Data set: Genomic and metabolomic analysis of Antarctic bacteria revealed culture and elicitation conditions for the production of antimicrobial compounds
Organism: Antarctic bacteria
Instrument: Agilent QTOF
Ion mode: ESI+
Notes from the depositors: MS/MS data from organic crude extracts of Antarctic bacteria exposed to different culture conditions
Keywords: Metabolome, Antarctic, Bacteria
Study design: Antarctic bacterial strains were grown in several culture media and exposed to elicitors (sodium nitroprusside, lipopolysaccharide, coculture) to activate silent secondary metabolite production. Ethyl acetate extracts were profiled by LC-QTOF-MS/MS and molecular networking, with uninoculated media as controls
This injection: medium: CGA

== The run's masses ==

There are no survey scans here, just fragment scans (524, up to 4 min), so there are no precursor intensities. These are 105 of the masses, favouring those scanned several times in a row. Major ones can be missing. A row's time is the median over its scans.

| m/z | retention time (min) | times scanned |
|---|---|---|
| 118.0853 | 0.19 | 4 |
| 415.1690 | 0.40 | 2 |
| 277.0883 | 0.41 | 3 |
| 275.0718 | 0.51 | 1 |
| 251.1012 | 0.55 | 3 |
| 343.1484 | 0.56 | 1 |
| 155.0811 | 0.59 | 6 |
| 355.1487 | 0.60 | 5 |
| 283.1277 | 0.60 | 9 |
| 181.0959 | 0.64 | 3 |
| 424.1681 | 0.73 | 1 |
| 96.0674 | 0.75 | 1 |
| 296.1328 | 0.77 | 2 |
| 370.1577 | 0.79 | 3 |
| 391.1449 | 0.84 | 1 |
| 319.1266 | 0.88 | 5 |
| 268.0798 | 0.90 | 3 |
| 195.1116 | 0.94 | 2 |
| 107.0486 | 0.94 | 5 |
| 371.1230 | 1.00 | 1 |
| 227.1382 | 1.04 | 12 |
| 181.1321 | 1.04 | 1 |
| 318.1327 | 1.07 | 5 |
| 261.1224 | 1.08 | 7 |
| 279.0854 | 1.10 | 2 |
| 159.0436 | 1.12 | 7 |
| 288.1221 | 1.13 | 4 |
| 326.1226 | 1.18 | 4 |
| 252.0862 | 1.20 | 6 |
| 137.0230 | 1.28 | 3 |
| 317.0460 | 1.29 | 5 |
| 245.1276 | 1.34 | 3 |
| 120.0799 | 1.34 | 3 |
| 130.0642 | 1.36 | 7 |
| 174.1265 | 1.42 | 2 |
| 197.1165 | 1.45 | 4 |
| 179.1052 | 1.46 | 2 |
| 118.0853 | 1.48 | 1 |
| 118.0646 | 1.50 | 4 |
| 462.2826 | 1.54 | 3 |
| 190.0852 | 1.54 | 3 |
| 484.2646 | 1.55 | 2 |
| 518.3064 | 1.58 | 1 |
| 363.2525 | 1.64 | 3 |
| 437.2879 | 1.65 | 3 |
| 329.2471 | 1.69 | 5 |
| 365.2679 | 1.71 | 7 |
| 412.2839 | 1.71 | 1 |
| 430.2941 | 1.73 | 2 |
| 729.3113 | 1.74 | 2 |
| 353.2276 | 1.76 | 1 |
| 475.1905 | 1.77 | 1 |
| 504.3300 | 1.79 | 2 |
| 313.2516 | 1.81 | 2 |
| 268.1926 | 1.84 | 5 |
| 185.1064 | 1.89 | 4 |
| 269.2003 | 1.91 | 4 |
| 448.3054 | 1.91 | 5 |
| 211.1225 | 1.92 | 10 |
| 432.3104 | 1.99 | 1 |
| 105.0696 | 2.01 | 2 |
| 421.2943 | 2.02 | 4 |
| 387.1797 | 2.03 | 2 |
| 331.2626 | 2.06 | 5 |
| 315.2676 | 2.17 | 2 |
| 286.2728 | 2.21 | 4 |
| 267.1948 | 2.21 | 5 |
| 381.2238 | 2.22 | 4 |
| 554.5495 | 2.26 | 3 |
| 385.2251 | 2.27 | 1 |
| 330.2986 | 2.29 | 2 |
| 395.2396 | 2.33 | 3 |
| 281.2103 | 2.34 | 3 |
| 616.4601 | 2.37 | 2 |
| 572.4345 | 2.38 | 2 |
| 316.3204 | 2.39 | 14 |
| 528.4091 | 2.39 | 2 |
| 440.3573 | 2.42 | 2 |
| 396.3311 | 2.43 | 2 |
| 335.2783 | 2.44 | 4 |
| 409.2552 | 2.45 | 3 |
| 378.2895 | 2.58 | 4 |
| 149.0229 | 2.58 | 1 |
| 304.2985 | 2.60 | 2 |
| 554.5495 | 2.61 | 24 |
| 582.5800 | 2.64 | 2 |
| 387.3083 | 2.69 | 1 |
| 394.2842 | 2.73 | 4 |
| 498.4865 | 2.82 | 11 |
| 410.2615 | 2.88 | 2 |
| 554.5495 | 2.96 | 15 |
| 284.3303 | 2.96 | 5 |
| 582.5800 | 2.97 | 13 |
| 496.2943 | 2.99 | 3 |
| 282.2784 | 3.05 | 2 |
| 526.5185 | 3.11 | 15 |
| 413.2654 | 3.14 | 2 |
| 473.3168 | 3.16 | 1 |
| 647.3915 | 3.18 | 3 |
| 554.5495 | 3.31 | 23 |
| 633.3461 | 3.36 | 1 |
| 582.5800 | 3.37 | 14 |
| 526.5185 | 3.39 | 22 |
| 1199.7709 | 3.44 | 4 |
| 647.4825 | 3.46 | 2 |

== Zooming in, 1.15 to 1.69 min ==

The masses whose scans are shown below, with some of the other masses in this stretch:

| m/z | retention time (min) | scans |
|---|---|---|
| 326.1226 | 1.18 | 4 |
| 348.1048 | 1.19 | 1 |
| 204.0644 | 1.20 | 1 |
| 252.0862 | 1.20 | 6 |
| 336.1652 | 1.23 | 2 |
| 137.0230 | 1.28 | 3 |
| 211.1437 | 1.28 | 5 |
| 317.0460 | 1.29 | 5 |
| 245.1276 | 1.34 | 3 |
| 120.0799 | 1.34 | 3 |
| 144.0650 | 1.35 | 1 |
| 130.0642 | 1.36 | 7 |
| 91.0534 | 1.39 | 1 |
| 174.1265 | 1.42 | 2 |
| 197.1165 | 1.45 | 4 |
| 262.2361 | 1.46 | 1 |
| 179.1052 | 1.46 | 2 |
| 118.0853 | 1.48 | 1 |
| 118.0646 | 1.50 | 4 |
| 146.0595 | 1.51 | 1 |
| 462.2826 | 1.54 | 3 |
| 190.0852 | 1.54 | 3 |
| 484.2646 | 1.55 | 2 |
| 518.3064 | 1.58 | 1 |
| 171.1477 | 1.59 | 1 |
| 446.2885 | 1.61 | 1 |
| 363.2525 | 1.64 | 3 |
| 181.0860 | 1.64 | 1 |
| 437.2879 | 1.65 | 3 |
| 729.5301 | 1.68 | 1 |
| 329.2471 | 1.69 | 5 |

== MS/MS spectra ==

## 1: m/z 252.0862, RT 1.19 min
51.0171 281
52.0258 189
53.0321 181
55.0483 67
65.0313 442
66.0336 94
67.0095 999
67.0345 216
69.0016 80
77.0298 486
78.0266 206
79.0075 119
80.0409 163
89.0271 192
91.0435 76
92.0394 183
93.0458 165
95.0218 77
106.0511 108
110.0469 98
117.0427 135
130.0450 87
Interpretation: Best ion formula, uncertain: C12H14NO5+. Another ion of the same compound would help confirm this. Some main peaks are unassigned, so the spectrum may be mixed.

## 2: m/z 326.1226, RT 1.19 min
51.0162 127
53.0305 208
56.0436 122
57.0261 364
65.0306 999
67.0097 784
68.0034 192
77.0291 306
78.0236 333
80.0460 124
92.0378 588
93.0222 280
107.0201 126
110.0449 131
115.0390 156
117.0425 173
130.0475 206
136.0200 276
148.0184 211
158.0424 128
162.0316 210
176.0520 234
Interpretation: Formula: undetermined. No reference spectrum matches.

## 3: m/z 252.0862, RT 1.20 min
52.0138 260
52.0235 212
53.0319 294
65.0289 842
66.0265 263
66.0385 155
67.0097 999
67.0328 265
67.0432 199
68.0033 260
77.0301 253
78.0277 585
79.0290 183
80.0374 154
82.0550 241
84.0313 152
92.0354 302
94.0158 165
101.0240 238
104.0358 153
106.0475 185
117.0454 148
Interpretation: Best ion formula, uncertain: C12H14NO5+. Another ion of the same compound would help confirm this. Some main peaks are unassigned, so the spectrum may be mixed.

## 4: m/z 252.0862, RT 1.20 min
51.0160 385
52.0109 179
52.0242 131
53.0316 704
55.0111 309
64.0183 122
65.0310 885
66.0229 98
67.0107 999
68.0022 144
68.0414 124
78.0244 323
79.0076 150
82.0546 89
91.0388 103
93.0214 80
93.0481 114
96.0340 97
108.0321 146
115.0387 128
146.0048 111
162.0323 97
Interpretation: Best ion formula, uncertain: C12H14NO5+. Another ion of the same compound would help confirm this. Some main peaks are unassigned, so the spectrum may be mixed.

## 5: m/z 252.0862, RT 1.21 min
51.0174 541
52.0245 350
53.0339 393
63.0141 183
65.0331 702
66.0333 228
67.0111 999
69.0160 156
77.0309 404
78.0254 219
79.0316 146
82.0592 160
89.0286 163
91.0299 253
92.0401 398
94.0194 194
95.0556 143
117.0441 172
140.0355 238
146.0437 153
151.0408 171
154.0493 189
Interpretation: Best ion formula, uncertain: C12H14NO5+. Another ion of the same compound would help confirm this. Some main peaks are unassigned, so the spectrum may be mixed.

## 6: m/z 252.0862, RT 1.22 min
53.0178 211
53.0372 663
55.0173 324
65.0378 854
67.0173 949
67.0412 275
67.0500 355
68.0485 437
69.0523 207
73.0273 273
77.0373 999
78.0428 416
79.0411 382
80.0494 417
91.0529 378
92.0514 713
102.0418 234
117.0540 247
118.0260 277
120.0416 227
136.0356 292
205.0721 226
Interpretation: Best ion formula, uncertain: C12H14NO5+. Estimated probability 0.61.
Peak formulas, by exact mass: 117.0540: C5H9O3+ | 91.0529: C7H7+ | 80.0494: C5H6N+ | 77.0373: C6H5+ | 73.0273: C3H5O2+ | 68.0485: C4H6N+ | 67.0173: C4H3O+ | 65.0378: C5H5+ | 55.0173: C3H3O+ | 53.0372: C4H5+

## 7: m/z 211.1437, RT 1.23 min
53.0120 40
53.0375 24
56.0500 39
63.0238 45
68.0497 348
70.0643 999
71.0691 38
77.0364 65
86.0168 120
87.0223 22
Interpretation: [M+H]+ of C11H18N2O2; a weak lead is Cyclo(proline-leucine), CC(C)CC1NC(=O)C2CCCN2C1=O or something close to it. Estimated probability 0.50. Class: Carboxylic acids and derivatives.
Peak formulas, by exact mass: 70.0643: C4H8N+ | 68.0497: C4H6N+ | 63.0238: C5H3+

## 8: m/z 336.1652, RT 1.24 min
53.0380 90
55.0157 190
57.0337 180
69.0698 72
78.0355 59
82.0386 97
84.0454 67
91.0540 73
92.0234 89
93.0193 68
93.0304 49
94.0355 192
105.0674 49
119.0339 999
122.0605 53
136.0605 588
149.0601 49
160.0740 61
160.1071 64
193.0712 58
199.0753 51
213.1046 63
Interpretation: Best ion formula, uncertain: C15H22N5O4+. Estimated probability 0.69. Class: Purine nucleosides.
Peak formulas, by exact mass: 193.0712: C8H9N4O2+ | 160.1071: C6H14N3O2+ | 149.0601: C9H9O2+ | 122.0605: C7H8NO+ | 92.0234: C4H2N3+ | 91.0540: C7H7+ | 84.0454: C4H6NO+ | 82.0386: C3H4N3+ | 69.0698: C5H9+ | 57.0337: C3H5O+ | 53.0380: C4H5+

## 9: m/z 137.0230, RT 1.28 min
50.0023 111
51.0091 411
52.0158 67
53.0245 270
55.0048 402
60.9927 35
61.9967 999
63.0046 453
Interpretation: Ion formula C7H5O3+; adduct and structure open. This scan alone may not settle the call. Some main peaks are unassigned, so the spectrum may be mixed.

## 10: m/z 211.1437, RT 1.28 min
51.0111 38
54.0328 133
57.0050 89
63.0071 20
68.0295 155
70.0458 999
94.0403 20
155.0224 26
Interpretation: Best ion formula, uncertain: C11H19N2O2+. Some main peaks are unassigned, so the spectrum may be mixed.

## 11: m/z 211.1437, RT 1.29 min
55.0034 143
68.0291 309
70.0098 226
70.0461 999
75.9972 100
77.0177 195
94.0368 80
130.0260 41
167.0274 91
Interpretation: Best ion formula, uncertain: C11H19N2O2+. This scan alone may not settle the call. Some main peaks are unassigned, so the spectrum may be mixed.

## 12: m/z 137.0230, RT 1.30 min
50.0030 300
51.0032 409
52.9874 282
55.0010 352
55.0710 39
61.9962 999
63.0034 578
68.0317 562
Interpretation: Ion formula C7H5O3+; adduct and structure open. This scan alone may not settle the call. Some main peaks are unassigned, so the spectrum may be mixed.

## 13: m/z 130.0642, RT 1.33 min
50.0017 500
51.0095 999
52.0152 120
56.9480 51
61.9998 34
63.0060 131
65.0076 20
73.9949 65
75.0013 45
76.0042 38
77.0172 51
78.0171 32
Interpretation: Likely Quinoline, c1ccc2ncccc2c1 (C9H7N, [M+H]+). Estimated probability 0.74.
Possible structures for C9H7N [M+H]+ (probability): Quinoline, c1ccc2ncccc2c1 74% | Isoquinoline, c1ccc2cnccc2c1 6% | none of these 20%
Peak formulas, by exact mass: 50.0017: C3N+ loss of C6H8

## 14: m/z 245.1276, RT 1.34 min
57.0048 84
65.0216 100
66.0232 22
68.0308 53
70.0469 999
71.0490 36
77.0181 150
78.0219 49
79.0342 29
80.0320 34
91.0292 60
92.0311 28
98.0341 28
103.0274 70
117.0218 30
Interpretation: Best ion formula, uncertain: C14H17N2O2+. This scan alone may not settle the call. Some main peaks are unassigned, so the spectrum may be mixed.

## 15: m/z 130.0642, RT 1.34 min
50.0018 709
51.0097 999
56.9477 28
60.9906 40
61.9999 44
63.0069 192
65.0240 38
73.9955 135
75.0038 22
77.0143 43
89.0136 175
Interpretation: Likely Quinoline, c1ccc2ncccc2c1 (C9H7N, [M+H]+). Estimated probability 0.73.
Possible structures for C9H7N [M+H]+ (probability): Quinoline, c1ccc2ncccc2c1 73% | Isoquinoline, c1ccc2cnccc2c1 6% | none of these 21%
Peak formulas, by exact mass: 50.0018: C3N+ loss of C6H8

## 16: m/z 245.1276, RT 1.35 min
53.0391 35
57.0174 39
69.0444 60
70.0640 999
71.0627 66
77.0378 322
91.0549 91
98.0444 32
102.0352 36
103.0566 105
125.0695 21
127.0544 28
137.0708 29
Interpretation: [M+H]+ of C14H16N2O2; a weak lead is cyclo(L-Phe-D-Pro), O=C1NC(Cc2ccccc2)C(=O)N2CCCC12 or something close to it. Estimated probability 0.70.
Peak formulas, by exact mass: 91.0549: C7H7+ | 77.0378: C6H5+ | 70.0640: C4H8N+ | 69.0444: C3H5N2+

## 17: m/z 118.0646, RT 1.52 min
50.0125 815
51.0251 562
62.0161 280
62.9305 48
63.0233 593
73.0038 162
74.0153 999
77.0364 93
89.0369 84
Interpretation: Ion formula C8H8N+; adduct and structure open. Estimated probability 1.00. Class: Indoles and derivatives.
Peak formulas, by exact mass: 89.0369: C7H5+ loss of CH3N | 63.0233: C5H3+ loss of C3H5N

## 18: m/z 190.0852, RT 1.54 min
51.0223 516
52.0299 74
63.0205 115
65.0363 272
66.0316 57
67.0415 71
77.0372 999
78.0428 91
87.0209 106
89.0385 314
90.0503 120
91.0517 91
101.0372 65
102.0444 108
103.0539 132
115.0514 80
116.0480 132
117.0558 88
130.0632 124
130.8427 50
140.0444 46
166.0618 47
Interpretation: Best ion formula, uncertain: C11H12NO2+. Estimated probability 0.69.
Peak formulas, by exact mass: 130.0632: C9H8N+ loss of C2H4O2 | 116.0480: C8H6N+ loss of C3H6O2 | 103.0539: C8H7+ loss of C3H5NO2 | 101.0372: C8H5+ loss of C3H7NO2 | 89.0385: C7H5+ | 77.0372: C6H5+ | 51.0223: C4H3+

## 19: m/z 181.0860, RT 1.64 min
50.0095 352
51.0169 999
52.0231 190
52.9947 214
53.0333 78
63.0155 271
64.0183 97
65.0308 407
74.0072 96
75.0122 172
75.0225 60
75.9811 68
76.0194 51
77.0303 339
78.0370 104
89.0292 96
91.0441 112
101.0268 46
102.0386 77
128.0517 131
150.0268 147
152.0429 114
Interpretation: Best ion formula, uncertain: C10H13O3+. Some main peaks are unassigned, so the spectrum may be mixed.

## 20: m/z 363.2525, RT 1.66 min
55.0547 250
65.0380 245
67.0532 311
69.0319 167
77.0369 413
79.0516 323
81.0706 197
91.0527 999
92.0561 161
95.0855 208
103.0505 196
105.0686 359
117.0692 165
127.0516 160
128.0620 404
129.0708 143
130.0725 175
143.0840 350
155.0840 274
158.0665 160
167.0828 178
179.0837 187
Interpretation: Ion formula C22H35O4+; adduct and structure open. This scan alone may not settle the call. Estimated probability 0.97.
Peak formulas, by exact mass: 179.0837: C14H11+ | 155.0840: C12H11+ | 143.0840: C11H11+ | 129.0708: C10H9+ | 117.0692: C9H9+ | 105.0686: C8H9+ | 95.0855: C7H11+ | 91.0527: C7H7+ | 81.0706: C6H9+ | 77.0369: C6H5+ | 69.0319: C4H5O+ | 67.0532: C5H7+ | 65.0380: C5H5+ | 55.0547: C4H7+

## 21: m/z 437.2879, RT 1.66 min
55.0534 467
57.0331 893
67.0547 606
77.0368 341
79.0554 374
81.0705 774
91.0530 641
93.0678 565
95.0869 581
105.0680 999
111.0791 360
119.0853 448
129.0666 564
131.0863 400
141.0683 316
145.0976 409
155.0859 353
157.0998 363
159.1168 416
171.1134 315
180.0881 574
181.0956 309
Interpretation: Likely formula C25H40O6 ([M+H]+, ion C25H41O6+). Estimated probability 0.85.
Possible structures for C25H40O6 [M+H]+ (probability): Simvastatin acid, CCC(C)(C)C(=O)OC1CC(C)C=C2C=CC(C)C(CCC(O)CC(O)CC(=O)O)C21 16% | Oriediterpenoside, CC1CC23CCC4C(C)(C)C(OC5OCC(O)C(O)C5O)CCC4(C)C2CC(=O)C1C3 7% | none of these 77%
Peak formulas, by exact mass: 159.1168: C12H15+ | 157.0998: C12H13+ | 155.0859: C12H11+ | 141.0683: C11H9+ | 131.0863: C10H11+ | 119.0853: C9H11+ | 111.0791: C7H11O+ | 105.0680: C8H9+ | 91.0530: C7H7+ | 81.0705: C6H9+ | 79.0554: C6H7+ | 77.0368: C6H5+ | 67.0547: C5H7+ | 57.0331: C3H5O+ | 55.0534: C4H7+

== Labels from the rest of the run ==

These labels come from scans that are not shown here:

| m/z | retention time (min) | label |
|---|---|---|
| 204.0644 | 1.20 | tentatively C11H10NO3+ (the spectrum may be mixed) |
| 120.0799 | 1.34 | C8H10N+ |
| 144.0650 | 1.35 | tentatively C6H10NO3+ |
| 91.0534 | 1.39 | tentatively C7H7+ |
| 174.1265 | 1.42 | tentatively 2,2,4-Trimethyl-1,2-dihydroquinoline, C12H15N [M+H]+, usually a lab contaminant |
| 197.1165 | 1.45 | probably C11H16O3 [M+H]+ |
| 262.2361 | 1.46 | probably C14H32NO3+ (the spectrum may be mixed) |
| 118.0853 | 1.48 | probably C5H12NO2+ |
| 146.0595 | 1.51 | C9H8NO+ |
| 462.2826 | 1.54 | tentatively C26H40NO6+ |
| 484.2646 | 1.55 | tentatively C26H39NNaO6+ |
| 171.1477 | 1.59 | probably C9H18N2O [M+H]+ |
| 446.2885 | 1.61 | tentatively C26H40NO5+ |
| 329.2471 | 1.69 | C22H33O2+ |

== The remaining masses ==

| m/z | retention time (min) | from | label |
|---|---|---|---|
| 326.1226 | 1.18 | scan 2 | no label |
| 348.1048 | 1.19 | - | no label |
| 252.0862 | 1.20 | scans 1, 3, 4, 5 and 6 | tentatively C12H14NO5+ (the spectrum may be mixed) |
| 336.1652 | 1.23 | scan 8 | tentatively C15H22N5O4+ |
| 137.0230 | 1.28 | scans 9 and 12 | probably C7H5O3+ (the spectrum may be mixed) |
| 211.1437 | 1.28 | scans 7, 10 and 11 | tentatively Cyclo(proline-leucine) or an isomer, C11H18N2O2 [M+H]+ |
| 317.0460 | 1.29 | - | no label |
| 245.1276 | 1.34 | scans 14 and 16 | tentatively cyclo(L-Phe-D-Pro) or an isomer, C14H16N2O2 [M+H]+ |
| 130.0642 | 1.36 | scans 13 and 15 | likely Quinoline, C9H7N [M+H]+ |
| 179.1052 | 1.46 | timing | probably [M+H-H2O]+ of the molecule that gives 197.1165 (C11H16O3) |
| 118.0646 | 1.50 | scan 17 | C8H8N+ |
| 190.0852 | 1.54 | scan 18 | tentatively C11H12NO2+ |
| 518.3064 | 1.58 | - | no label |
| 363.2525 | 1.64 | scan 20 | probably C22H35O4+ |
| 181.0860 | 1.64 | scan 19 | tentatively C10H13O3+ (the spectrum may be mixed) |
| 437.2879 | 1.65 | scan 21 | probably C25H40O6 [M+H]+ |
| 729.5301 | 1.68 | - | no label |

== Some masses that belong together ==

- At 1.45 min, 2 masses probably come from one molecule, C11H16O3: 197.1165 [M+H]+ and 179.1052 [M+H-H2O]+.